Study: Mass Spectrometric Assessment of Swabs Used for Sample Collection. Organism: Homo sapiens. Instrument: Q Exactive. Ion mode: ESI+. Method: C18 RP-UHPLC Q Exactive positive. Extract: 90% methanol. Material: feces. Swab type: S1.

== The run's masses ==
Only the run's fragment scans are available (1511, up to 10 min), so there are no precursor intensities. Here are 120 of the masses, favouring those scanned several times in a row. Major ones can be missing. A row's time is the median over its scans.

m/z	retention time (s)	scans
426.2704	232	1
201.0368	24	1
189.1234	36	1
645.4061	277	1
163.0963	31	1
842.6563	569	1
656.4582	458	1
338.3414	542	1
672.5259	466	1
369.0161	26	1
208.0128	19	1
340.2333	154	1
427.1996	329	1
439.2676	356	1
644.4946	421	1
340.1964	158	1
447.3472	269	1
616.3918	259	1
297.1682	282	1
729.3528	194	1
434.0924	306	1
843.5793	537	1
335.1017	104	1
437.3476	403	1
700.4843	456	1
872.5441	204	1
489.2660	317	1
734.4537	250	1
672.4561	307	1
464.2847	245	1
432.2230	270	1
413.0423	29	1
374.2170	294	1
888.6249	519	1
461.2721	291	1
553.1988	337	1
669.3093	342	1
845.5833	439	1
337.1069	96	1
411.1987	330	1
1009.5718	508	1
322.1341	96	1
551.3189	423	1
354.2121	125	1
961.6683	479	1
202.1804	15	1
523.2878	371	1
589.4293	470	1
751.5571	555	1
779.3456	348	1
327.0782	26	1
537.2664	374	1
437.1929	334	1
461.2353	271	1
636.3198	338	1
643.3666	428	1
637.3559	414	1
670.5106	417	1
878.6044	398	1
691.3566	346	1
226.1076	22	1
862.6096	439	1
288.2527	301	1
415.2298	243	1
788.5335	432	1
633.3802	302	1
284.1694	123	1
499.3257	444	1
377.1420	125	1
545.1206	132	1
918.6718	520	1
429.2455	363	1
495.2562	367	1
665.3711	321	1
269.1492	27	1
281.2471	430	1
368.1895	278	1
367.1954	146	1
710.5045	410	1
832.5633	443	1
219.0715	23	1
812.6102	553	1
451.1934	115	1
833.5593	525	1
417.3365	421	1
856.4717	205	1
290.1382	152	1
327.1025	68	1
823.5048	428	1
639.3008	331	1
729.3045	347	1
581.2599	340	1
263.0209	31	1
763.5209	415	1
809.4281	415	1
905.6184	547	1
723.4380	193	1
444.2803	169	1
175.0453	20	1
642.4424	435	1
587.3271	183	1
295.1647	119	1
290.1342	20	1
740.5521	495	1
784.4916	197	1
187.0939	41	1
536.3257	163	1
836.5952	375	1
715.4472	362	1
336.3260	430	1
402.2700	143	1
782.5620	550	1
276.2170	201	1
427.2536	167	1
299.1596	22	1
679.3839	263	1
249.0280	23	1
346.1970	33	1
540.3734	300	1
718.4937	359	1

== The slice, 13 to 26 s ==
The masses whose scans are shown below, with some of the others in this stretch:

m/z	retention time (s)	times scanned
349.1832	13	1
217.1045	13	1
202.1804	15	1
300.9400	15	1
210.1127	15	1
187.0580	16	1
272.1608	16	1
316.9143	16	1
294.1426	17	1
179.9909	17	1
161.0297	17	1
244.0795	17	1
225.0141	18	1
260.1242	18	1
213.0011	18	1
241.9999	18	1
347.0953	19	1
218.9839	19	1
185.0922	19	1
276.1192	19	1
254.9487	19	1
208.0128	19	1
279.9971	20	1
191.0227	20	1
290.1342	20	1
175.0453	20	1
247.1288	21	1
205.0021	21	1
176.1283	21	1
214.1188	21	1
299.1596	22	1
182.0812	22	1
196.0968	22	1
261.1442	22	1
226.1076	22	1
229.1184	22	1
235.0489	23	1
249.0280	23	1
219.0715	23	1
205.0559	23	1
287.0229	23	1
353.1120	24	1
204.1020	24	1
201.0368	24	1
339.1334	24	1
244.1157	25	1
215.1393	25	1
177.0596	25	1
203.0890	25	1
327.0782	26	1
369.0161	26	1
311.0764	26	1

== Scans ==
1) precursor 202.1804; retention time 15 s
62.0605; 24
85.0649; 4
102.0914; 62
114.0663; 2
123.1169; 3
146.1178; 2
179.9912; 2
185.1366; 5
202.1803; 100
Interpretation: [M+H]+ of 4-Hydroxy-1-(2-hydroxyethyl)-2,2,6,6-tetramethylpiperidine (C11H23NO2); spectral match. CC1(C)CC(O)CC(C)(C)N1CCO.
Peak formulas, by exact mass:
62.0605: C2H8NO+
85.0649: C5H9O+
102.0914: C5H12NO+
123.1169: C9H15+
146.1178: C7H16NO2+ (loss of C4H8)
202.1803: C11H24NO2+ precursor

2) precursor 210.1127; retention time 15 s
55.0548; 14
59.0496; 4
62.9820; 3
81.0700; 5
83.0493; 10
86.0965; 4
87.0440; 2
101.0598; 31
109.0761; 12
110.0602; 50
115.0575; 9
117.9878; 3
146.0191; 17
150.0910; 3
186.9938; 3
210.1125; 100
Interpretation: The ion is C11H16NO3+. (p = 0.99).
Structure candidates for C11H15NO3 [M+H]+, most likely first:
5-(4-methyl-2-oxo-1-pyridinyl)pentanoic acid, Cc1ccn(CCCCC(=O)O)c(=O)c1 (0.06)
5-(3-methyl-2-oxo-1-pyridinyl)pentanoic acid, Cc1cccn(CCCCC(=O)O)c1=O (0.04)
other (0.90)
Peak formulas, by exact mass:
55.0548: C4H7+
59.0496: C3H7O+
81.0700: C6H9+
83.0493: C5H7O+
86.0965: C5H12N+
87.0440: C4H7O2+
101.0598: C5H9O2+
110.0602: C6H8NO+
150.0910: C9H12NO+ (loss of C2H4O2)
210.1125: C11H16NO3+ precursor

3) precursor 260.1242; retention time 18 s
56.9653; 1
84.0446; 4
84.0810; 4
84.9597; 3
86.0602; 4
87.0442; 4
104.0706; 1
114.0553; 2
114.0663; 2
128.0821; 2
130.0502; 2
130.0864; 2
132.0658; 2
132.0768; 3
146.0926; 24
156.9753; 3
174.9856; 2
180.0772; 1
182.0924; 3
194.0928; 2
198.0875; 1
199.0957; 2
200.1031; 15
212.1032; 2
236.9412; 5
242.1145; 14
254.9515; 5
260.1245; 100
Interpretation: The ion is C10H18N3O5+. (p = 0.98).
Peak formulas, by exact mass:
84.0446: C4H6NO+
84.0810: C5H10N+
86.0602: C4H8NO+
87.0442: C4H7O2+
104.0706: C4H10NO2+
114.0553: C5H8NO2+
114.0663: C4H8N3O+
128.0821: C5H10N3O+
130.0502: C5H8NO3+
130.0864: C6H12NO2+
132.0658: C5H10NO3+
132.0768: C4H10N3O2+
146.0926: C5H12N3O2+
180.0772: C8H10N3O2+
182.0924: C8H12N3O2+ (loss of C2H6O3)
194.0928: C9H12N3O2+
198.0875: C8H12N3O3+ (loss of C2H6O2)
200.1031: C8H14N3O3+ (loss of C2H4O2)
212.1032: C9H14N3O3+ (loss of CH4O2)
242.1145: C10H16N3O4+ (loss of H2O)
260.1245: C10H18N3O5+ precursor

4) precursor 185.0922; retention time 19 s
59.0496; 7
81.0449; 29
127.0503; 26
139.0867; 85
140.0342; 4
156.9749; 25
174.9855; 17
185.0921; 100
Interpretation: Likely formula C8H12N2O3 ([M+H]+, ion C8H13N2O3+). (p = 0.93).
Peak formulas, by exact mass:
59.0496: C3H7O+
81.0449: C4H5N2+
127.0503: C5H7N2O2+ (loss of C3H6O)
139.0867: C7H11N2O+ (loss of CH2O2)
140.0342: C6H6NO3+ (loss of C2H7N)
185.0921: C8H13N2O3+ precursor

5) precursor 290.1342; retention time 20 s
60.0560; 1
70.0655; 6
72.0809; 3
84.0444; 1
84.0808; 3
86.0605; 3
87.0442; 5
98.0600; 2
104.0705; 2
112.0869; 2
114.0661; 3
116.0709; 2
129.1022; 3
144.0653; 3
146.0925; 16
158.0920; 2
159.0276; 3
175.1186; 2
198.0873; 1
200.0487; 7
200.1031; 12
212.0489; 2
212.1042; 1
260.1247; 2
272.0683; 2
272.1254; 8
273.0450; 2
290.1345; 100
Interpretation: Best ion formula, uncertain: C11H20N3O6+. (p = 0.56).
Peak formulas, by exact mass:
70.0655: C4H8N+
72.0809: C4H10N+
84.0444: C4H6NO+
84.0808: C5H10N+
86.0605: C4H8NO+
87.0442: C4H7O2+
98.0600: C5H8NO+
104.0705: C4H10NO2+
112.0869: C5H10N3+
114.0661: C4H8N3O+
116.0709: C5H10NO2+
129.1022: C6H13N2O+
144.0653: C6H10NO3+
146.0925: C5H12N3O2+
158.0920: C6H12N3O2+
159.0276: C4H5N3O4+•
198.0873: C8H12N3O3+ (loss of C3H8O3)
200.1031: C8H14N3O3+ (loss of C3H6O3)
260.1247: C10H18N3O5+ (loss of CH2O)
272.1254: C11H18N3O5+ (loss of H2O)
290.1345: C11H20N3O6+ precursor

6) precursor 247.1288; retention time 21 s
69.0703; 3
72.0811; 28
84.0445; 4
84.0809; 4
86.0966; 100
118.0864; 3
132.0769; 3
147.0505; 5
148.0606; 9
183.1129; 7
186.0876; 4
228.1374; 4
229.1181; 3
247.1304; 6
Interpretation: Likely formula C10H18N2O5 ([M+H]+, ion C10H19N2O5+). (p = 0.95). Likely class: Carboxylic acids and derivatives.
Structure candidates for C10H18N2O5 [M+H]+, most likely first:
Ile-Asp, CCC(C)C(N)C(=O)NC(CC(=O)O)C(=O)O (0.14)
Leu-Asp, CC(C)CC(N)C(=O)NC(CC(=O)O)C(=O)O (0.12)
Asp-Ile, CCC(C)C(NC(=O)C(N)CC(=O)O)C(=O)O (0.03)
other (0.71)
Peak formulas, by exact mass:
72.0811: C4H10N+
84.0445: C4H6NO+
86.0966: C5H12N+
148.0606: C5H10NO4+ (loss of C5H9NO)
183.1129: C9H15N2O2+ (loss of CH2O2 + H2O)
247.1304: C10H19N2O5+ precursor

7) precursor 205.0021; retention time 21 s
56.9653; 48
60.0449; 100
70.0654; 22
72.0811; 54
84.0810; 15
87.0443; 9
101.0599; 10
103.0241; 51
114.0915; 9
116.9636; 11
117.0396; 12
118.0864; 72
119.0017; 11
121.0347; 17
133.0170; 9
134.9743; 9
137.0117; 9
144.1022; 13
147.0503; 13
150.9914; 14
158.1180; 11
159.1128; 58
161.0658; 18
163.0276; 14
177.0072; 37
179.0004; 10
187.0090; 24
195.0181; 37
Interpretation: Mass differences fit CO to 177.0072, C3H2O3 to 119.0017.

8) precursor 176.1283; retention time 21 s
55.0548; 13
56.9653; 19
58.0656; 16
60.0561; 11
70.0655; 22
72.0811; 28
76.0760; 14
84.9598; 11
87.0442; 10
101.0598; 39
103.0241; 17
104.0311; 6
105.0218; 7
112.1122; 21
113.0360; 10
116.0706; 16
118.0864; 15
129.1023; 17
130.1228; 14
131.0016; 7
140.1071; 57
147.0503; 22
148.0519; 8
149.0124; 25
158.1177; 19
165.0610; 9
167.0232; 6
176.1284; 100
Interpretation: Likely formula C8H17NO3 ([M+H]+, ion C8H18NO3+). (p = 0.99).
Structure candidates for C8H17NO3 [M+H]+, most likely first:
5-(2-hydroxypropylamino)pentanoic acid, CC(O)CNCCCCC(=O)O (0.29)
other (0.71)
Peak formulas, by exact mass:
55.0548: C4H7+
58.0656: C3H8N+
70.0655: C4H8N+
72.0811: C4H10N+
76.0760: C3H10NO+
87.0442: C4H7O2+ (loss of C4H11NO)
101.0598: C5H9O2+ (loss of C3H9NO)
112.1122: C7H14N+ (loss of CH2O2 + H2O)
116.0706: C5H10NO2+ (loss of C3H8O)
118.0864: C5H12NO2+ (loss of C3H6O)
130.1228: C7H16NO+ (loss of CH2O2)
140.1071: C8H14NO+ (loss of 2 H2O)
158.1177: C8H16NO2+ (loss of H2O)
176.1284: C8H18NO3+ precursor

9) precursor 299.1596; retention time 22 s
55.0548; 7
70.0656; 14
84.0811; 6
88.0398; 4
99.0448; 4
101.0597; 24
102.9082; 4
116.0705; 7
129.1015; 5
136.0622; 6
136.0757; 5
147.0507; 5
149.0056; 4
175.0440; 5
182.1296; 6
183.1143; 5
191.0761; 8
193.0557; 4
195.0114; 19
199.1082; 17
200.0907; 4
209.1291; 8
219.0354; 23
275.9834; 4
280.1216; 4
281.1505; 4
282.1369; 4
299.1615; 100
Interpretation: Best ion formula, uncertain: C14H23N2O5+. (p = 0.63).
Peak formulas, by exact mass:
55.0548: C4H7+
70.0656: C4H8N+
84.0811: C5H10N+
88.0398: C3H6NO2+
99.0448: C5H7O2+
101.0597: C5H9O2+
116.0705: C5H10NO2+
129.1015: C6H13N2O+
136.0757: C8H10NO+
199.1082: C9H15N2O3+
209.1291: C11H17N2O2+ (loss of C3H6O3)
281.1505: C14H21N2O4+ (loss of H2O)
299.1615: C14H23N2O5+ precursor

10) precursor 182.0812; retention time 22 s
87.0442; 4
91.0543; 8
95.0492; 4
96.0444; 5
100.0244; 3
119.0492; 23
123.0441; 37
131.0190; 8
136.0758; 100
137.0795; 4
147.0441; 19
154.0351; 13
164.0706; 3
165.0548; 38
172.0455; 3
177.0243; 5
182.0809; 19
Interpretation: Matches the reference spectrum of Tyrosine. Formula C9H11NO3, ion [M+H]+, structure NC(Cc1ccc(O)cc1)C(=O)O. Stereochemistry is not determined. (Carboxylic acids and derivatives).
Peak formulas, by exact mass:
91.0543: C7H7+ (loss of C2H5NO3)
95.0492: C6H7O+ (loss of C3H5NO2)
119.0492: C8H7O+ (loss of CH5NO2)
123.0441: C7H7O2+ (loss of C2H5NO)
136.0758: C8H10NO+ (loss of CH2O2)
147.0441: C9H7O2+ (loss of H2O + NH3)
165.0548: C9H9O3+ (loss of NH3)
182.0809: C9H12NO3+ precursor

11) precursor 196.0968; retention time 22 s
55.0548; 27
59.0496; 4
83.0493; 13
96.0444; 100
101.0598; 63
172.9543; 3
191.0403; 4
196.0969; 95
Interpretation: The ion is C10H14NO3+. (p = 0.99).
Peak formulas, by exact mass:
55.0548: C4H7+
59.0496: C3H7O+
83.0493: C5H7O+
96.0444: C5H6NO+
101.0598: C5H9O2+ (loss of C5H5NO)
196.0969: C10H14NO3+ precursor

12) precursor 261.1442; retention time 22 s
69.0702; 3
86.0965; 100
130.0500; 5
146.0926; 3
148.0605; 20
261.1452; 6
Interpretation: [M+H]+, C11H20N2O5, C(=O)(O)CCC(NC(=O)C(N)CC(C)C)C(=O)O, Leu-Glu [level 2] The isomer Isoleucylglutamate (CCC(C)C(N)C(=O)NC(CCC(=O)O)C(=O)O) fits about as well. Class: Organic acids and derivatives / Carboxylic acids and derivatives.
Peak formulas, by exact mass:
69.0702: C5H9+
86.0965: C5H12N+
130.0500: C5H8NO3+
148.0605: C5H10NO4+
261.1452: C11H21N2O5+ precursor

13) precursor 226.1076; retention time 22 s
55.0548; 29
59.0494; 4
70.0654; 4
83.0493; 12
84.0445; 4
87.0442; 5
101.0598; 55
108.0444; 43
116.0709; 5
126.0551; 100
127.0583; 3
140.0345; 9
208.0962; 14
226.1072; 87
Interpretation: Likely formula C11H15NO4 ([M+H]+, ion C11H16NO4+). (p = 0.86).
Peak formulas, by exact mass:
55.0548: C4H7+
59.0494: C3H7O+
70.0654: C4H8N+
83.0493: C5H7O+
87.0442: C4H7O2+
101.0598: C5H9O2+
108.0444: C6H6NO+
116.0709: C5H10NO2+
126.0551: C6H8NO2+
140.0345: C6H6NO3+ (loss of C5H10O)
208.0962: C11H14NO3+ (loss of H2O)
226.1072: C11H16NO4+ precursor

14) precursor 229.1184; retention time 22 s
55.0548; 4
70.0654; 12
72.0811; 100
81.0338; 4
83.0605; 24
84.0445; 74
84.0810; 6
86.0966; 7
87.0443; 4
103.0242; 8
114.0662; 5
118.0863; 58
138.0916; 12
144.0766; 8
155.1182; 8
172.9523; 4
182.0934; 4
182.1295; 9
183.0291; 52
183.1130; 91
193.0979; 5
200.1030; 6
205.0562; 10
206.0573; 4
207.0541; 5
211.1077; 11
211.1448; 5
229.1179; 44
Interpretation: Elutes with scan 6, and together they fit one molecule, C10H18N2O5, as [M+H]+ there and [M+H-H2O]+ here. The ion is then C10H17N2O4+.
Structure candidates for C10H16N2O4 [M+H]+, most likely first:
Pyroglutamylvaline, CC(C)C(NC(=O)C1CCC(=O)N1)C(=O)O (0.29)
3-(3,6-dioxo-5-propan-2-ylpiperazin-2-yl)propanoic acid, CC(C)C1NC(=O)C(CCC(=O)O)NC1=O (0.07)
other (0.64)
Peak formulas, by exact mass:
55.0548: C4H7+
70.0654: C4H8N+
72.0811: C4H10N+
81.0338: C5H5O+
83.0605: C4H7N2+
84.0445: C4H6NO+
84.0810: C5H10N+
86.0966: C5H12N+
118.0863: C5H12NO2+
138.0916: C8H12NO+ (loss of C2H5NO3)
155.1182: C8H15N2O+ (loss of C2H2O3)
183.1130: C9H15N2O2+ (loss of CH2O2)
193.0979: C10H13N2O2+ (loss of 2 H2O)
211.1077: C10H15N2O3+ (loss of H2O)
229.1179: C10H17N2O4+ precursor

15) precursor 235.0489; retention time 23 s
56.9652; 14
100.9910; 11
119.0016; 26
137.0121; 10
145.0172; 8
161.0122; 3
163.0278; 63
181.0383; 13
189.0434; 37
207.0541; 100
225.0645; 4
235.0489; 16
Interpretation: Reads as metal adduct ion. (p = 0.90)

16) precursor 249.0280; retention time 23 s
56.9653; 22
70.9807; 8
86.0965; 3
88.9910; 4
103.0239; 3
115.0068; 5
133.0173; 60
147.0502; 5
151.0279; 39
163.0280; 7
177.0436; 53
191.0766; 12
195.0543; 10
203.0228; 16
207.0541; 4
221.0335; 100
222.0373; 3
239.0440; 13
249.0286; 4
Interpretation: Probably not a sample metabolite as such: calcium adduct ion, CaC7H13O7+. (p = 0.90)

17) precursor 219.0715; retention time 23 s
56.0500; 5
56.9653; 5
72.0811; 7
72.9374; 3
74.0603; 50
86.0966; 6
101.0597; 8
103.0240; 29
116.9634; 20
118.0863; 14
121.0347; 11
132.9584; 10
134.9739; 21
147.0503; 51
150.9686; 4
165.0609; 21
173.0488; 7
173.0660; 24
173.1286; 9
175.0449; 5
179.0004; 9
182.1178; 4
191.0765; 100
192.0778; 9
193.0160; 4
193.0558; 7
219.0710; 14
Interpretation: Mass differences fit CO to 191.0765, CH2O2 to 173.0660.

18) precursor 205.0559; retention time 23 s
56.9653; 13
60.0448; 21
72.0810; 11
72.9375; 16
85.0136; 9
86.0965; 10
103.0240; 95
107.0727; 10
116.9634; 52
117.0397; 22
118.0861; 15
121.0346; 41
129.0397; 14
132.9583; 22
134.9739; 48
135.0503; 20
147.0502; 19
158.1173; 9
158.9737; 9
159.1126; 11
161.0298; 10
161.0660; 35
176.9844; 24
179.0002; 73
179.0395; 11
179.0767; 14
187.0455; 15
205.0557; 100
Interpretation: Mass differences fit H2O to 187.0455, CO2 to 161.0660.

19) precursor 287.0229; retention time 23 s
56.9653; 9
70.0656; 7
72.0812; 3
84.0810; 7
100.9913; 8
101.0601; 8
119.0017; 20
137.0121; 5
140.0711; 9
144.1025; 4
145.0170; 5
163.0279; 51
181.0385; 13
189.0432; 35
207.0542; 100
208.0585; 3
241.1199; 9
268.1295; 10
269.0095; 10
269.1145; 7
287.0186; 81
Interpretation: Fragments with one fitting formula: 101.0601 C5H9O2+, 84.0810 C5H10N+, 70.0656 C4H8N+.

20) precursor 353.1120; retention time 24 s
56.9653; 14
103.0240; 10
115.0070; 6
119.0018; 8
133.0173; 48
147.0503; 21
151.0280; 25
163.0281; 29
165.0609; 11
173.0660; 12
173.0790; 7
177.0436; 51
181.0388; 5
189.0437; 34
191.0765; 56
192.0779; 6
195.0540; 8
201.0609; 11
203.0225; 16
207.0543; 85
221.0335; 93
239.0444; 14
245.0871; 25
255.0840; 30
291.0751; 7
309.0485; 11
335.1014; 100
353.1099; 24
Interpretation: Mass differences fit H2O to 335.1014, C6H10O4 to 207.0543. Ranked ion formulas (unconfirmed): C11H21N4O7S+, score 0.12.

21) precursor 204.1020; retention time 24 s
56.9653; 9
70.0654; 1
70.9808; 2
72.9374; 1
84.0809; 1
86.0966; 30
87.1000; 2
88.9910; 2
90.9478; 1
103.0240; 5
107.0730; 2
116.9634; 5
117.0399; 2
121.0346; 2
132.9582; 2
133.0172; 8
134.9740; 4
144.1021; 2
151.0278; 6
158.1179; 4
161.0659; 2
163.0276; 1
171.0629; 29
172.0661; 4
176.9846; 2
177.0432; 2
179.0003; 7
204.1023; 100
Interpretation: Best ion formula, uncertain: C12H14NO2+. This ion alone may not settle the call.

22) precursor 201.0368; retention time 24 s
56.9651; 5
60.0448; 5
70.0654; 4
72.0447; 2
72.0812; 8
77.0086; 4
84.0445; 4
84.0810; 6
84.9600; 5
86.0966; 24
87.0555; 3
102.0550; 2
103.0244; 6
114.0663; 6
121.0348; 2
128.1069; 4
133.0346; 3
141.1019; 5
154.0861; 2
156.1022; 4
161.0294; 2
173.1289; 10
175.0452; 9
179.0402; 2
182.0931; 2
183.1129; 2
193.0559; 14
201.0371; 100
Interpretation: Not annotated.

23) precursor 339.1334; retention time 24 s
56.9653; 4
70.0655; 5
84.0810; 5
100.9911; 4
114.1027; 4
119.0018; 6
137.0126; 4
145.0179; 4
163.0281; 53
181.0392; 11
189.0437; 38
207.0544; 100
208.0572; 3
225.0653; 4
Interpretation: Fragments with one fitting formula: 84.0810 C5H10N+. Ranked ion formulas (unconfirmed): C11H23N4O6S+, score 0.11.

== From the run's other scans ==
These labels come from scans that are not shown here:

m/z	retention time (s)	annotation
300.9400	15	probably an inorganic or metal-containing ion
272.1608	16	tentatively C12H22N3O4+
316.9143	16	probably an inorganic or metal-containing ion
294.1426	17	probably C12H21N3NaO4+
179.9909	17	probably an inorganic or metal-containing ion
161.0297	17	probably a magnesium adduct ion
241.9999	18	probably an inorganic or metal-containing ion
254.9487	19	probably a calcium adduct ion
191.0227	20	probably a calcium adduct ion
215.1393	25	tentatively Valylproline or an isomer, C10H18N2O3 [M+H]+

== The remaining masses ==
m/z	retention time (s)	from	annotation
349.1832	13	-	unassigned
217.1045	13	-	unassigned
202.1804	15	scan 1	putatively 4-Hydroxy-1-(2-hydroxyethyl)-2,2,6,6-tetramethylpiperidine, C11H23NO2 [M+H]+, usually a lab contaminant
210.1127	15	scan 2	C11H16NO3+
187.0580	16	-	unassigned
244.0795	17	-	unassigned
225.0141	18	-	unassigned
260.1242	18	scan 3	C10H18N3O5+
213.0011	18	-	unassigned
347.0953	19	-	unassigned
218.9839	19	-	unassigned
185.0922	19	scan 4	probably C8H12N2O3 [M+H]+
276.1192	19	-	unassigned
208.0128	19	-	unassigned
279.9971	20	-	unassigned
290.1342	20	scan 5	tentatively C11H20N3O6+
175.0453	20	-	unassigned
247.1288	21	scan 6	probably C10H18N2O5 [M+H]+
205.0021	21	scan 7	unassigned
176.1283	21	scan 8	probably C8H17NO3 [M+H]+
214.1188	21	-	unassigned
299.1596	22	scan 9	tentatively C14H23N2O5+
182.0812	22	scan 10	putatively Tyrosine, C9H11NO3 [M+H]+
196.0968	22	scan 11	C10H14NO3+
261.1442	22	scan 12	putatively Leu-Glu or an isomer, C11H20N2O5 [M+H]+
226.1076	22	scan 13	probably C11H15NO4 [M+H]+
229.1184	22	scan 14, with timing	probably [M+H-H2O]+ of the molecule that gives 247.1288 (C10H18N2O5)
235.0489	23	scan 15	probably a metal adduct ion
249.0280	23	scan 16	probably a calcium adduct ion
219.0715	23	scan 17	unassigned
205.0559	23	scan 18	unassigned
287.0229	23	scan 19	unassigned
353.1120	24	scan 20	unassigned
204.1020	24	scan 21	tentatively C12H14NO2+
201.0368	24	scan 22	unassigned
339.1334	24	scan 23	unassigned
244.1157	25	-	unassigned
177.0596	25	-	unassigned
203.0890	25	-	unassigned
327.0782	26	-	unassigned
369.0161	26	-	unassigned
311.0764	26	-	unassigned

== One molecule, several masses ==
- At 21 s, 2 masses probably come from one molecule, C10H18N2O5: 247.1288 [M+H]+ and 229.1184 [M+H-H2O]+.